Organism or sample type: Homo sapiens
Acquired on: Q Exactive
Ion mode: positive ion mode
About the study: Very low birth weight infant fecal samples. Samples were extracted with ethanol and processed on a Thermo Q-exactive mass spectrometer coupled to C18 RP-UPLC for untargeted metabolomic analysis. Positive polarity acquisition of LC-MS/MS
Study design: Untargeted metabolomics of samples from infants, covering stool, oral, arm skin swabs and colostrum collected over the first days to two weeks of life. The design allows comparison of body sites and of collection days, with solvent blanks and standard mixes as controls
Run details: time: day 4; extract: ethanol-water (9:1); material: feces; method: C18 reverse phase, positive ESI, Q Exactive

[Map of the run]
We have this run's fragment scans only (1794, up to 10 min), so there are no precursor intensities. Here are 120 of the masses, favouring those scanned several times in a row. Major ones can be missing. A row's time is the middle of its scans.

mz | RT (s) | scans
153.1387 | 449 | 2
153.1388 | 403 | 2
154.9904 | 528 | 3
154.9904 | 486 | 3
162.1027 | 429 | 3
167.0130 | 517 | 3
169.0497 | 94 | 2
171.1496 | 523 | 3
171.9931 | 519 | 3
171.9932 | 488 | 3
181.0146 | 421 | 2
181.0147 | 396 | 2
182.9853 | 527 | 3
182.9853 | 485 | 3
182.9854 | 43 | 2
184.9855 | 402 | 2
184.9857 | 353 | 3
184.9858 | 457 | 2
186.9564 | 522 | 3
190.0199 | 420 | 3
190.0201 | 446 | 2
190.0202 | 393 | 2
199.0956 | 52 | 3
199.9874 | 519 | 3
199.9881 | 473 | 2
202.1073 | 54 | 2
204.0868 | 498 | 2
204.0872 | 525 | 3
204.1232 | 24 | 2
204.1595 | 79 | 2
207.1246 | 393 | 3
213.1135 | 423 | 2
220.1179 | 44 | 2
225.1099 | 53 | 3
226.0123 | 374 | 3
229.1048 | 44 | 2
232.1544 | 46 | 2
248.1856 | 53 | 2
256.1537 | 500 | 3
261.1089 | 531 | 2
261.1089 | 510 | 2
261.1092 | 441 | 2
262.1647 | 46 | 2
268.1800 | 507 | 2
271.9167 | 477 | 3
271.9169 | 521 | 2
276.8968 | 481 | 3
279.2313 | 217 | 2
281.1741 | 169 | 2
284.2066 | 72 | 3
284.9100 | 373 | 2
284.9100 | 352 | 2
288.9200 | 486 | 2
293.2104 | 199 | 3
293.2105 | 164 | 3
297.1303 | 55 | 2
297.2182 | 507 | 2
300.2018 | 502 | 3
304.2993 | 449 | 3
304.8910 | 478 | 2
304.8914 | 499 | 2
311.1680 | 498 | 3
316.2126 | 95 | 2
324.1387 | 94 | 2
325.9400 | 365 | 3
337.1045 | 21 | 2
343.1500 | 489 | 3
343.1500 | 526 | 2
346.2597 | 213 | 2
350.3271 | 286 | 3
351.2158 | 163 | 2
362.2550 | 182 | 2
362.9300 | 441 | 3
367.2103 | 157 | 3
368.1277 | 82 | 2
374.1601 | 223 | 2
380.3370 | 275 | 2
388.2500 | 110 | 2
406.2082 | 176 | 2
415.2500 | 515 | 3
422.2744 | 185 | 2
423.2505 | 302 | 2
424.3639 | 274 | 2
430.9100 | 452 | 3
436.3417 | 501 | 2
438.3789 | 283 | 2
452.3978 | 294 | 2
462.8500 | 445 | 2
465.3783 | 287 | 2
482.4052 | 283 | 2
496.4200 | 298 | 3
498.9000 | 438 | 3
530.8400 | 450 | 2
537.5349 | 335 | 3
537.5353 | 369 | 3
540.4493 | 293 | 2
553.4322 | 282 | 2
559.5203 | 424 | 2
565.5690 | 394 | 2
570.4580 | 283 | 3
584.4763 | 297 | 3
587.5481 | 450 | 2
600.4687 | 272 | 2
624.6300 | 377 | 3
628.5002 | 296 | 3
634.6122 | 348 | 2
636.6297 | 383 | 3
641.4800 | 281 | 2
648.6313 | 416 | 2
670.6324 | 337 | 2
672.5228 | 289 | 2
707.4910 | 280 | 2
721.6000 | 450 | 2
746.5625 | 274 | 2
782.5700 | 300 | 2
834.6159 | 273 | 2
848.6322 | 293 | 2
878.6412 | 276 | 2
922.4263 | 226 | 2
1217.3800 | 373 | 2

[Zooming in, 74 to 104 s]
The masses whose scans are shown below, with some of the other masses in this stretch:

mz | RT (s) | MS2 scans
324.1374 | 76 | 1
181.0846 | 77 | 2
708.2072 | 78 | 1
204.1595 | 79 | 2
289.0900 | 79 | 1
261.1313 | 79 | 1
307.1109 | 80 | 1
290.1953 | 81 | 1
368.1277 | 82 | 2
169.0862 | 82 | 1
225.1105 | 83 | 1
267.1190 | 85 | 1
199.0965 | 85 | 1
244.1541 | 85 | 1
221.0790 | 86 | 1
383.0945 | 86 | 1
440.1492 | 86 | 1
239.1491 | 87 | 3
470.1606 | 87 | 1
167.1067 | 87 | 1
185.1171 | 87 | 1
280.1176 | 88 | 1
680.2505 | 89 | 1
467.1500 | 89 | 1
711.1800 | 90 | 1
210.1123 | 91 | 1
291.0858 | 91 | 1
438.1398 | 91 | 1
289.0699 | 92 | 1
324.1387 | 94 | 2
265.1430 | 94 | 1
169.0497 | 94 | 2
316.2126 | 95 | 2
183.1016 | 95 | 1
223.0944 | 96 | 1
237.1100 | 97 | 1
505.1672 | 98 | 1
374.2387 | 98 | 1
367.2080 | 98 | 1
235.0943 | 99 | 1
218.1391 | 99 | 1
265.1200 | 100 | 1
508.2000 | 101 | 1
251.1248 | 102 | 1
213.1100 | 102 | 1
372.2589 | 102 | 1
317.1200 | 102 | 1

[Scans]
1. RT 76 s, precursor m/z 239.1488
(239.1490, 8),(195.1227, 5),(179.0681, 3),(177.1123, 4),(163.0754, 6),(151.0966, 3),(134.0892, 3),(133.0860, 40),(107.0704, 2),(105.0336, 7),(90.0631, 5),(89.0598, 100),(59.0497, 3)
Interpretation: Likely pentaethylene glycol, OCCOCCOCCOCCOCCO or a close isomer (C10H22O6, [M+H]+).
Candidates for C10H22O6 [M+H]+, with the chance of each: pentaethylene glycol, OCCOCCOCCOCCOCCO (0.46); other (0.54)
Peak formulas, by exact mass: 239.1490 C10H23O6+ precursor; 195.1227 C8H19O5+ (loss of C2H4O); 133.0860 C6H13O3+; 105.0336 C7H5O+; 89.0598 C4H9O2+

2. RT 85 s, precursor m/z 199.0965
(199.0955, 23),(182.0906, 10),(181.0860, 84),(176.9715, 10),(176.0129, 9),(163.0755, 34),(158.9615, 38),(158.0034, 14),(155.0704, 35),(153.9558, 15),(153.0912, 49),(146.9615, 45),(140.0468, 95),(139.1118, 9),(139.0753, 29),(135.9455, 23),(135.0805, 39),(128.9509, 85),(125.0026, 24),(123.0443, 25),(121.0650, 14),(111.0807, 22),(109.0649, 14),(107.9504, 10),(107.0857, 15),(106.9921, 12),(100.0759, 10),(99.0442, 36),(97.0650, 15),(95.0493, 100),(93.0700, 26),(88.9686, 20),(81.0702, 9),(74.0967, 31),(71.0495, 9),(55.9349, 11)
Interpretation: Likely formula C10H14O4 ([M+H]+, ion C10H15O4+).
Peak formulas, by exact mass: 199.0955 C10H15O4+ precursor; 181.0860 C10H13O3+ (loss of H2O); 163.0755 C10H11O2+ (loss of 2 H2O); 155.0704 C8H11O3+ (loss of C2H4O); 153.0912 C9H13O2+ (loss of CH2O2); 140.0468 C7H8O3+•; 139.0753 C8H11O2+ (loss of C2H4O2); 135.0805 C9H11O+ (loss of CH2O2 + H2O); 123.0443 C7H7O2+ (loss of C3H8O2); 121.0650 C8H9O+ (loss of C2H6O3); 111.0807 C7H11O+ (loss of C3H4O3); 109.0649 C7H9O+ (loss of C3H6O3); 107.0857 C8H11+ (loss of C2H4O4); 99.0442 C5H7O2+; 97.0650 C6H9O+; 95.0493 C6H7O+; 93.0700 C7H9+; 81.0702 C6H9+; 71.0495 C4H7O+

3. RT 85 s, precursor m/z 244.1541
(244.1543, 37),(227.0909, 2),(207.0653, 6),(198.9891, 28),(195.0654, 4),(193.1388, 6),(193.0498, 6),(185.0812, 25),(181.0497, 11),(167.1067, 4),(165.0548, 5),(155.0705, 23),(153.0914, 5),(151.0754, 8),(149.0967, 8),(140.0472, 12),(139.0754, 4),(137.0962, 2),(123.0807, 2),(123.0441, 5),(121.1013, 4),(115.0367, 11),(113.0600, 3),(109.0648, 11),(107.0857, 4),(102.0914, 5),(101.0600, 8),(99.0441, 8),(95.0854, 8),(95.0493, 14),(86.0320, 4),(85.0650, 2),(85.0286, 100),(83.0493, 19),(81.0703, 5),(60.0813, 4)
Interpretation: Fragments are those of a acylcarnitine. Mass fits CAR 5:1, C12H21NO4, as [M+H]+.
Peak formulas, by exact mass: 244.1543 C12H22NO4+ precursor; 185.0812 C9H13O4+ (loss of C3H9N); 167.1067 C10H15O2+ (loss of C2H7NO2); 155.0705 C8H11O3+ (loss of C4H11NO); 153.0914 C9H13O2+ (loss of C3H9NO2); 151.0754 C9H11O2+; 149.0967 C10H13O+; 140.0472 C7H8O3+•; 139.0754 C8H11O2+; 123.0441 C7H7O2+; 109.0648 C7H9O+; 107.0857 C8H11+; 102.0914 C5H12NO+; 101.0600 C5H9O2+; 99.0441 C5H7O2+; 95.0854 C7H11+; 95.0493 C6H7O+; 85.0286 C4H5O2+; 83.0493 C5H7O+; 81.0703 C6H9+; 60.0813 C3H10N+

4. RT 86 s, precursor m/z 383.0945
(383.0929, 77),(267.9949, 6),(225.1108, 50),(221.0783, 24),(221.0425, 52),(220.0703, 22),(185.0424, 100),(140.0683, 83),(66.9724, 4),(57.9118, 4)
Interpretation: Likely formula C15H20O10 ([M+Na]+, ion C15H20NaO10+).
Candidates for C15H20O10 [M+Na]+, with the chance of each: Benzoic acid + 1O, 2MeO, O-Hex, COc1cc(C(=O)OC2OC(CO)C(O)C(O)C2O)cc(OC)c1O (0.10); Glucosyringic acid, COc1cc(C(=O)O)cc(OC)c1OC1OC(CO)C(O)C(O)C1O (0.08); other (0.82)
Peak formulas, by exact mass: 383.0929 C15H20NaO10+ precursor; 221.0783 C10H14NaO4+; 221.0425 C9H10NaO5+; 220.0703 C10H13NaO4+•; 185.0424 C6H10NaO5+

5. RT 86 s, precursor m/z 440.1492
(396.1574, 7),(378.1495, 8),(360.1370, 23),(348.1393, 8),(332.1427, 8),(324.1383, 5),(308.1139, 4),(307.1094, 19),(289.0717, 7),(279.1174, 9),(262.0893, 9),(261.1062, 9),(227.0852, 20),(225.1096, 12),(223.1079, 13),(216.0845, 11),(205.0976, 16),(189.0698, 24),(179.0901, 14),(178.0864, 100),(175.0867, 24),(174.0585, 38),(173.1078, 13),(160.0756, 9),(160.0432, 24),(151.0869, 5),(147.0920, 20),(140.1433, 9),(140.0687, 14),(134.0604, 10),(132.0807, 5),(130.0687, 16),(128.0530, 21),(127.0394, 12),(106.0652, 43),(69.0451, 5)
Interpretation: Tentative composition C19H26N3O7S+.
Candidates for C19H25N3O7S [M+H]+, with the chance of each: CC1(C)SC(C(N=C(O)Cc2ccccc2)C(=O)OCC(N)C(=O)O)NC1C(=O)O (0.14); CC(O)C(=O)NC(C(=O)NC(C(=O)O)C1NC(C(=O)O)C(C)(C)S1)c1ccccc1 (in silico) (0.11); other (0.75)
Peak formulas, by exact mass: 396.1574 C18H26N3O5S+ (loss of CO2); 378.1495 C18H24N3O4S+ (loss of CH2O3); 360.1370 C18H22N3O3S+ (loss of CH4O4); 348.1393 C17H22N3O3S+ (loss of C2H4O4); 332.1427 C17H22N3O2S+; 324.1383 C15H22N3O3S+; 289.0717 C15H13O6+; 262.0893 C14H16NO2S+; 261.1062 C14H17N2OS+; 225.1096 C7H17N2O6+; 223.1079 C11H15N2O3+; 216.0845 C13H14NS+; 205.0976 C11H13N2O2+; 178.0864 C10H12NO2+; 175.0867 C10H11N2O+; 174.0585 C7H12NO2S+; 173.1078 C11H13N2+; 160.0756 C10H10NO+; 160.0432 C6H10NO2S+; 151.0869 C8H11N2O+; 147.0920 C9H11N2+; 140.1433 C9H18N+; 134.0604 C8H8NO+; 132.0807 C9H10N+; 130.0687 C6H12NS+; 128.0530 C6H10NS+; 127.0394 C6H7O3+; 106.0652 C7H8N+; 69.0451 C3H5N2+

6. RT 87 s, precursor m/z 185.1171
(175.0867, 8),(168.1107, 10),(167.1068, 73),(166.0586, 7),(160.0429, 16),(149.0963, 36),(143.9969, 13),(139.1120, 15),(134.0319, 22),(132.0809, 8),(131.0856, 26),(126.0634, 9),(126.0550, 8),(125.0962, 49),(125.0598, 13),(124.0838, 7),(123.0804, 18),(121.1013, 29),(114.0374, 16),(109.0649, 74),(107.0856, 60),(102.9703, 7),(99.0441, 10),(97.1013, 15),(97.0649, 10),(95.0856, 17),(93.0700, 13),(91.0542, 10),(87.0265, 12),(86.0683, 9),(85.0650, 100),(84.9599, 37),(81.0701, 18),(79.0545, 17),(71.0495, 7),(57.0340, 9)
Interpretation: The ion is C10H17O3+.
Peak formulas, by exact mass: 167.1068 C10H15O2+ (loss of H2O); 149.0963 C10H13O+ (loss of 2 H2O); 139.1120 C9H15O+ (loss of CH2O2); 131.0856 C10H11+ (loss of 3 H2O); 125.0962 C8H13O+ (loss of C2H4O2); 125.0598 C7H9O2+ (loss of C3H8O); 123.0804 C8H11O+ (loss of C2H6O2); 121.1013 C9H13+ (loss of CH2O2 + H2O); 109.0649 C7H9O+ (loss of C3H8O2); 107.0856 C8H11+ (loss of C2H6O3); 99.0441 C5H7O2+ (loss of C5H10O); 97.1013 C7H13+ (loss of C3H4O3); 97.0649 C6H9O+ (loss of C4H8O2); 95.0856 C7H11+ (loss of C3H6O3); 93.0700 C7H9+ (loss of C3H8O3); 91.0542 C7H7+; 85.0650 C5H9O+; 81.0701 C6H9+; 79.0545 C6H7+; 71.0495 C4H7O+; 57.0340 C3H5O+

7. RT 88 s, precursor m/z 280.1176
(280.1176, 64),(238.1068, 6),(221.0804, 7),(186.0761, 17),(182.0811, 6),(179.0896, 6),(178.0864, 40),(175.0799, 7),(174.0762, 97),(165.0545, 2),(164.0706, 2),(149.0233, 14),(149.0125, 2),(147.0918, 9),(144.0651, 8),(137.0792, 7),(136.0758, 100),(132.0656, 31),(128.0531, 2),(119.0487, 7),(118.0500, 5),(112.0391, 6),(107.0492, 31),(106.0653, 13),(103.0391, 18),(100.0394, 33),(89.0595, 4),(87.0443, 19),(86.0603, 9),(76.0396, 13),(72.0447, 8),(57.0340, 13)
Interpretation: Likely formula C14H17NO5 ([M+H]+, ion C14H18NO5+).
Peak formulas, by exact mass: 280.1176 C14H18NO5+ precursor; 238.1068 C12H16NO4+ (loss of C2H2O); 221.0804 C12H13O4+ (loss of C2H5NO); 186.0761 C8H12NO4+ (loss of C6H6O); 182.0811 C9H12NO3+ (loss of C5H6O2); 178.0864 C10H12NO2+; 174.0762 C7H12NO4+; 149.0233 C8H5O3+; 144.0651 C6H10NO3+; 136.0758 C8H10NO+; 132.0656 C5H10NO3+; 119.0487 C8H7O+; 118.0500 C4H8NO3+; 112.0391 C5H6NO2+; 107.0492 C7H7O+; 106.0653 C7H8N+; 103.0391 C4H7O3+; 100.0394 C4H6NO2+; 87.0443 C4H7O2+; 86.0603 C4H8NO+; 76.0396 C2H6NO2+; 72.0447 C3H6NO+; 57.0340 C3H5O+

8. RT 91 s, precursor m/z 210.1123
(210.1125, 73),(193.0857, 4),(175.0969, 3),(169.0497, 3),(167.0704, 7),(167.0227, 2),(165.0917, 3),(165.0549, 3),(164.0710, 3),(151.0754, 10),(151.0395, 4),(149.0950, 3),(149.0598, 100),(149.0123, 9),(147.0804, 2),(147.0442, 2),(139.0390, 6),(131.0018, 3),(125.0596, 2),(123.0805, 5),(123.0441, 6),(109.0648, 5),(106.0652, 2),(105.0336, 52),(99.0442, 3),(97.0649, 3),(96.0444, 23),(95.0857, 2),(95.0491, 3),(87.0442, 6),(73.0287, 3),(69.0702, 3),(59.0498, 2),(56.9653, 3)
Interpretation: The ion is C11H16NO3+.
Candidates for C11H15NO3 [M+H]+, with the chance of each: N,N-bis(2-hydroxyethyl)benzamide, O=C(c1ccccc1)N(CCO)CCO (0.21); other (0.79)
Peak formulas, by exact mass: 210.1125 C11H16NO3+ precursor; 193.0857 C11H13O3+ (loss of NH3); 167.0704 C9H11O3+ (loss of C2H5N); 151.0754 C9H11O2+ (loss of C2H5NO); 149.0598 C9H9O2+ (loss of C2H7NO); 139.0390 C7H7O3+ (loss of C4H9N); 123.0805 C8H11O+ (loss of C3H5NO2); 123.0441 C7H7O2+ (loss of C4H9NO); 109.0648 C7H9O+; 105.0336 C7H5O+; 96.0444 C5H6NO+; 87.0442 C4H7O2+

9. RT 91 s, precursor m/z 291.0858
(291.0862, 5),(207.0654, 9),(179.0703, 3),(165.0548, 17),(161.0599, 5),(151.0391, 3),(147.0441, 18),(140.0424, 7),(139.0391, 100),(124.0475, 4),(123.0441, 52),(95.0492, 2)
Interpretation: Putatively epicatechin (C15H14O6, [M+H]+): Oc1cc(O)c2c(c1)OC(c1ccc(O)c(O)c1)C(O)C2 Alternative with the same formula: 3`,4,4`,5,7-Pentahydroxyflavan (Oc1cc(O)c2c(c1)OC(c1ccc(O)c(O)c1)CC2O).
Peak formulas, by exact mass: 291.0862 C15H15O6+ precursor; 207.0654 C11H11O4+ (loss of C4H4O2); 179.0703 C10H11O3+; 165.0548 C9H9O3+; 161.0599 C10H9O2+; 151.0391 C8H7O3+; 147.0441 C9H7O2+; 139.0391 C7H7O3+; 123.0441 C7H7O2+; 95.0492 C6H7O+

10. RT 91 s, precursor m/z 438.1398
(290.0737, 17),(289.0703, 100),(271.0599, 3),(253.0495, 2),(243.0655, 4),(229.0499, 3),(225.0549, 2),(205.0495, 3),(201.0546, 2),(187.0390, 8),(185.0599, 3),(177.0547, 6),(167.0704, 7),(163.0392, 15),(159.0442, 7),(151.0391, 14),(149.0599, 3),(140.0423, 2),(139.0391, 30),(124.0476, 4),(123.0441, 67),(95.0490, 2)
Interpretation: Likely formula C20H20O10 ([M+NH4]+, ion C20H24NO10+). Class: Flavonoids.
Peak formulas, by exact mass: 289.0703 C15H13O6+; 243.0655 C14H11O4+; 187.0390 C11H7O3+; 177.0547 C10H9O3+; 167.0704 C9H11O3+; 163.0392 C9H7O3+; 159.0442 C10H7O2+; 151.0391 C8H7O3+; 139.0391 C7H7O3+; 123.0441 C7H7O2+

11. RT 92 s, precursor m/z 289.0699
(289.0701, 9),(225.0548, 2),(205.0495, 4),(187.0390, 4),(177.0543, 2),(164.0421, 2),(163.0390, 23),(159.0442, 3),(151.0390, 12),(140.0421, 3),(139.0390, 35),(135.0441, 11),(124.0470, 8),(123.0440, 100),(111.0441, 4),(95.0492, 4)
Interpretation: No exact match. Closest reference: Dihydrodaidzein, O=C1c2ccc(O)cc2OCC1c1ccc(O)cc1 ([M+H]+ 257.0808), shifted by +31.9898 (+O2). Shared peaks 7, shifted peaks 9. So [M+H]+ of C15H12O6. Treat the relationship as a lead only.
Peak formulas, by exact mass: 289.0701 C15H13O6+ precursor; 225.0548 C14H9O3+ (loss of CH2O2 + H2O); 163.0390 C9H7O3+; 151.0390 C8H7O3+; 139.0390 C7H7O3+; 135.0441 C8H7O2+; 123.0440 C7H7O2+; 111.0441 C6H7O2+; 95.0492 C6H7O+

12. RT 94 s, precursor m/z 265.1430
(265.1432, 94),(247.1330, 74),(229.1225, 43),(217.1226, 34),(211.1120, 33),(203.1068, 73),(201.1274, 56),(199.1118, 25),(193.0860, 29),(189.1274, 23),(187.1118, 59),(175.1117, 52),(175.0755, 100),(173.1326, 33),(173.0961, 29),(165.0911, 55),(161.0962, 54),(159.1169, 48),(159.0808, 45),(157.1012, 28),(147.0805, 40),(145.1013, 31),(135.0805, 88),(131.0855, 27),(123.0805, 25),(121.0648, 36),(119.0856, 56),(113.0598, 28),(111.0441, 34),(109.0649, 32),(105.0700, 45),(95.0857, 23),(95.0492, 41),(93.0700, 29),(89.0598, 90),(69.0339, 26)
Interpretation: The ion is C15H21O4+.
Peak formulas, by exact mass: 265.1432 C15H21O4+ precursor; 247.1330 C15H19O3+ (loss of H2O); 229.1225 C15H17O2+ (loss of 2 H2O); 217.1226 C14H17O2+ (loss of CH4O2); 211.1120 C15H15O+ (loss of 3 H2O); 203.1068 C13H15O2+ (loss of C2H6O2); 201.1274 C14H17O+ (loss of CH2O2 + H2O); 199.1118 C14H15O+; 193.0860 C11H13O3+ (loss of C4H8O); 189.1274 C13H17O+ (loss of C2H4O3); 187.1118 C13H15O+ (loss of C2H6O3); 175.1117 C12H15O+ (loss of C3H6O3); 175.0755 C11H11O2+ (loss of C4H10O2); 173.1326 C13H17+ (loss of C2H4O4); 173.0961 C12H13O+ (loss of C3H8O3); 165.0911 C10H13O2+; 161.0962 C11H13O+; 159.1169 C12H15+; 159.0808 C11H11O+; 157.1012 C12H13+; 147.0805 C10H11O+; 145.1013 C11H13+; 135.0805 C9H11O+; 131.0855 C10H11+; 123.0805 C8H11O+; 121.0648 C8H9O+; 119.0856 C9H11+; 113.0598 C6H9O2+; 111.0441 C6H7O2+; 109.0649 C7H9O+; 105.0700 C8H9+; 95.0857 C7H11+; 95.0492 C6H7O+; 93.0700 C7H9+; 69.0339 C4H5O+

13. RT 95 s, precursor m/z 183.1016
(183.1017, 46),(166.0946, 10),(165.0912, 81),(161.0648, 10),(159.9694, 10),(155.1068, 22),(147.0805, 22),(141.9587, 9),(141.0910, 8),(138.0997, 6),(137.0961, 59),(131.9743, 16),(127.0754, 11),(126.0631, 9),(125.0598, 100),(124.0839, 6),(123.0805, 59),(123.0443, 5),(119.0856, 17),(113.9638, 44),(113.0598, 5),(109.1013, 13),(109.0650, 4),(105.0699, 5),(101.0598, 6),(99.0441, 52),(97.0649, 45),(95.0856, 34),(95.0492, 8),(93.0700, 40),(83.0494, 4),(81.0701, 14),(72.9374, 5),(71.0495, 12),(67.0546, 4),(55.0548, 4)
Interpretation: The ion is C10H15O3+.
Peak formulas, by exact mass: 183.1017 C10H15O3+ precursor; 165.0912 C10H13O2+ (loss of H2O); 155.1068 C9H15O2+ (loss of CO); 147.0805 C10H11O+ (loss of 2 H2O); 141.0910 C8H13O2+ (loss of C2H2O); 137.0961 C9H13O+ (loss of CH2O2); 127.0754 C7H11O2+ (loss of C3H4O); 125.0598 C7H9O2+ (loss of C3H6O); 123.0805 C8H11O+ (loss of C2H4O2); 123.0443 C7H7O2+ (loss of C3H8O); 119.0856 C9H11+ (loss of CH2O2 + H2O); 113.0598 C6H9O2+ (loss of C4H6O); 109.1013 C8H13+ (loss of C2H2O3); 109.0650 C7H9O+ (loss of C3H6O2); 105.0699 C8H9+ (loss of C2H6O3); 101.0598 C5H9O2+ (loss of C5H6O); 99.0441 C5H7O2+ (loss of C5H8O); 97.0649 C6H9O+ (loss of C4H6O2); 95.0856 C7H11+ (loss of C3H4O3); 95.0492 C6H7O+ (loss of C4H8O2); 93.0700 C7H9+ (loss of C3H6O3); 83.0494 C5H7O+; 81.0701 C6H9+; 71.0495 C4H7O+; 67.0546 C5H7+; 55.0548 C4H7+

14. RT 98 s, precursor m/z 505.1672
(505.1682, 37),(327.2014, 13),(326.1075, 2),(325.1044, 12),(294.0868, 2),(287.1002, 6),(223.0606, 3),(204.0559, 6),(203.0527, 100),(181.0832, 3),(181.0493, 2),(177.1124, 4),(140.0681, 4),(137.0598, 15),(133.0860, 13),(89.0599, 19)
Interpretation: Tentative: Hovetrichoside A (C23H30O11, [M+Na]+), COc1cc(C(CO)C(OC2OC(CO)C(O)C(O)C2O)c2ccc(O)c(OC)c2)ccc1O, or a close isomer.
Peak formulas, by exact mass: 505.1682 C23H30NaO11+ precursor; 325.1044 C17H18NaO5+; 203.0527 C6H12NaO6+; 137.0598 C8H9O2+

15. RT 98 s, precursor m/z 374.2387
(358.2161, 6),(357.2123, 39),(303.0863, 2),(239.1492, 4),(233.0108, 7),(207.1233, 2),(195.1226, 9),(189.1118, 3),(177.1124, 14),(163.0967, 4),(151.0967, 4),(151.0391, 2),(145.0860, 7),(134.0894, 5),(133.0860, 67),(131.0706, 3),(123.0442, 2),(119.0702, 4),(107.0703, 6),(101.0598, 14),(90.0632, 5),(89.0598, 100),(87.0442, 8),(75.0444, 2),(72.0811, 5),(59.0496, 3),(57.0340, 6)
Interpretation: Likely formula C15H32O9 ([M+NH4]+, ion C15H36NO9+). Class: Glycerolipids.
Candidates for C15H32O9 [M+NH4]+, with the chance of each: 1,3-bis[2-[2-(2-hydroxyethoxy)ethoxy]ethoxy]propan-2-ol, OCCOCCOCCOCC(O)COCCOCCOCCO (0.32); OCCOCCOCC(COCCOCCO)OCCOCCO (0.07); OCCOCCOCCOCCOCCOCCOCC(O)CO (0.04); other (0.57)
Peak formulas, by exact mass: 357.2123 C15H33O9+ (loss of NH3); 239.1492 C10H23O6+; 195.1226 C8H19O5+; 177.1124 C8H17O4+; 163.0967 C7H15O4+; 151.0967 C6H15O4+; 145.0860 C7H13O3+; 133.0860 C6H13O3+; 119.0702 C5H11O3+; 107.0703 C4H11O3+; 101.0598 C5H9O2+; 89.0598 C4H9O2+; 87.0442 C4H7O2+; 57.0340 C3H5O+

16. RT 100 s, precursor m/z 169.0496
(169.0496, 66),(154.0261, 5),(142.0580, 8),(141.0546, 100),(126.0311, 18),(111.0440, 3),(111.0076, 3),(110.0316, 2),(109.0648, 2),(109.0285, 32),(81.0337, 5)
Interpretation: Likely formula C8H8O4 ([M+H]+, ion C8H9O4+).
Peak formulas, by exact mass: 169.0496 C8H9O4+ precursor; 141.0546 C7H9O3+ (loss of CO); 126.0311 C6H6O3+•; 109.0285 C6H5O2+ (loss of C2H4O2); 81.0337 C5H5O+ (loss of C3H4O3)

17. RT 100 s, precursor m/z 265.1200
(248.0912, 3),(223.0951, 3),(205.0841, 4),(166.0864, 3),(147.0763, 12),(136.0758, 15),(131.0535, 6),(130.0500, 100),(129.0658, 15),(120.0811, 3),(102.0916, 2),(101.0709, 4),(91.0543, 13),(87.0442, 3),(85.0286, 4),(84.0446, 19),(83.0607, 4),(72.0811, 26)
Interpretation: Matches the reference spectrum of Phenylacetylglutamine. Formula C13H16N2O4, ion [M+H]+, structure NC(=O)CCC(NC(=O)Cc1ccccc1)C(=O)O.
Peak formulas, by exact mass: 248.0912 C13H14NO4+ (loss of NH3); 147.0763 C5H11N2O3+; 136.0758 C8H10NO+; 130.0500 C5H8NO3+; 129.0658 C5H9N2O2+; 101.0709 C4H9N2O+; 91.0543 C7H7+ benzyl/tropylium; 84.0446 C4H6NO+; 83.0607 C4H7N2+

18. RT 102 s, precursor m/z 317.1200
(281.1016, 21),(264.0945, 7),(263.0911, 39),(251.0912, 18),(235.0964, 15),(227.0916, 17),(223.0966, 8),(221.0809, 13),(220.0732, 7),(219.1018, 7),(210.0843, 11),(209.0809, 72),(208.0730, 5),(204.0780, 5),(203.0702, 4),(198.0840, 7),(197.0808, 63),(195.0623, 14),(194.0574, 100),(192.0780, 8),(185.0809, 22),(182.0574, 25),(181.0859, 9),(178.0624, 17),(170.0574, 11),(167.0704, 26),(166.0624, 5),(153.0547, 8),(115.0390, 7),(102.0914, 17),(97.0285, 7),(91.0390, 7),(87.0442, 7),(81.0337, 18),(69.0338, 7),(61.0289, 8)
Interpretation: Likely formula C14H20O8 ([M+H]+, ion C14H21O8+).
Peak formulas, by exact mass: 281.1016 C14H17O6+ (loss of 2 H2O); 263.0911 C14H15O5+ (loss of 3 H2O); 251.0912 C13H15O5+; 235.0964 C13H15O4+; 227.0916 C11H15O5+ (loss of C3H6O3); 223.0966 C12H15O4+ (loss of C2H6O4); 221.0809 C12H13O4+; 219.1018 C13H15O3+; 209.0809 C11H13O4+; 203.0702 C12H11O3+; 197.0808 C10H13O4+; 194.0574 C10H10O4+•; 185.0809 C9H13O4+; 182.0574 C9H10O4+•; 181.0859 C10H13O3+; 178.0624 C10H10O3+•; 170.0574 C8H10O4+•; 167.0704 C9H11O3+; 153.0547 C8H9O3+; 115.0390 C5H7O3+; 97.0285 C5H5O2+; 91.0390 C3H7O3+; 87.0442 C4H7O2+; 81.0337 C5H5O+; 69.0338 C4H5O+; 61.0289 C2H5O2+

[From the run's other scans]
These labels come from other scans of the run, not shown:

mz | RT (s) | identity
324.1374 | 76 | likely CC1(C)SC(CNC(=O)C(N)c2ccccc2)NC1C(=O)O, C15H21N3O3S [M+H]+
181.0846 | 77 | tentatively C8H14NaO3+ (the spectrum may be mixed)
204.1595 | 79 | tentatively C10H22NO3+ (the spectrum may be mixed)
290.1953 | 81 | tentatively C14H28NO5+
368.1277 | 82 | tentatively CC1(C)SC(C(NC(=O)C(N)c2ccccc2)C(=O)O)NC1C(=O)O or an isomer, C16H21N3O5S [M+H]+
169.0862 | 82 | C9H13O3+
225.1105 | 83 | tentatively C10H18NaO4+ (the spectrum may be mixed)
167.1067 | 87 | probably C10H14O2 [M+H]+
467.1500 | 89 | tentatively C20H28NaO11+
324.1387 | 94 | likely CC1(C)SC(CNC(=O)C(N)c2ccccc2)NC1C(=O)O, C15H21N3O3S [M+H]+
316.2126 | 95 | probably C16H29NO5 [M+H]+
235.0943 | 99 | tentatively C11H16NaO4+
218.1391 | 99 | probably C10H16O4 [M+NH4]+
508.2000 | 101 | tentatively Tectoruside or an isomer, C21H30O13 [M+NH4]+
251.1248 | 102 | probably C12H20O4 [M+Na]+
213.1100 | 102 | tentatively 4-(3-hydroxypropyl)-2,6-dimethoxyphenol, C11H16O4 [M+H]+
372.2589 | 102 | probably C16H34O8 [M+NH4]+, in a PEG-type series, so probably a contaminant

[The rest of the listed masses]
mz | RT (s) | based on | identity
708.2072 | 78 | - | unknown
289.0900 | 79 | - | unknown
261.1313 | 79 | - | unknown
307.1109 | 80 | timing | probably [M+H-NH3]+ of the molecule that gives 324.1374 (likely CC1(C)SC(CNC(=O)C(N)c2ccccc2)NC1C(=O)O)
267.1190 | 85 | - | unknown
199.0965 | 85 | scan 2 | probably C10H14O4 [M+H]+
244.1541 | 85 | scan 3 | CAR 5:1, C12H21NO4 [M+H]+
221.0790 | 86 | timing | probably [M+Na]+ of the molecule that gives 199.0965 (C10H14O4)
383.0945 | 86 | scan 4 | probably C15H20O10 [M+Na]+
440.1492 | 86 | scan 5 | tentatively C19H26N3O7S+
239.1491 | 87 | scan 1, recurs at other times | likely pentaethylene glycol or an isomer, C10H22O6 [M+H]+, usually a lab contaminant (perhaps background, or a peak's tail)
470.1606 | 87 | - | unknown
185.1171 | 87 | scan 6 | C10H17O3+
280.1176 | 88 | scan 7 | probably C14H17NO5 [M+H]+
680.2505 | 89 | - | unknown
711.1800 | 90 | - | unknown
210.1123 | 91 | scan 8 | C11H16NO3+
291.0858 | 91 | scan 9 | putatively epicatechin or an isomer, C15H14O6 [M+H]+
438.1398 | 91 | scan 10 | probably C20H20O10 [M+NH4]+
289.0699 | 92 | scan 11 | probably C15H12O6 [M+H]+
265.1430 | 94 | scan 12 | C15H21O4+
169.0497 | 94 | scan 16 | probably C8H8O4 [M+H]+
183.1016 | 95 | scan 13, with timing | probably [M+H-H2O]+ of the molecule that gives 218.1391 (C10H16O4)
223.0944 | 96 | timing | probably [M+Na]+ of the molecule that gives 218.1391 (C10H16O4)
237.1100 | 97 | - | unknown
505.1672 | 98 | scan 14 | tentatively Hovetrichoside A or an isomer, C23H30O11 [M+Na]+
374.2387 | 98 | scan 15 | probably C15H32O9 [M+NH4]+
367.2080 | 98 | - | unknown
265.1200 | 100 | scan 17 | putatively Phenylacetylglutamine, C13H16N2O4 [M+H]+
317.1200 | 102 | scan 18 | probably C14H20O8 [M+H]+

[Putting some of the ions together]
- At 76 s, 2 masses probably come from one molecule, likely CC1(C)SC(CNC(=O)C(N)c2ccccc2)NC1C(=O)O (C15H21N3O3S): 324.1374 [M+H]+ and 307.1109 [M+H-NH3]+.
- At 85 s, 2 masses probably come from one molecule, C10H14O4: 199.0965 [M+H]+ and 221.0790 [M+Na]+.
- At 99 s, 3 masses probably come from one molecule, C10H16O4: 218.1391 [M+NH4]+, 223.0944 [M+Na]+ and 183.1016 [M+H-H2O]+.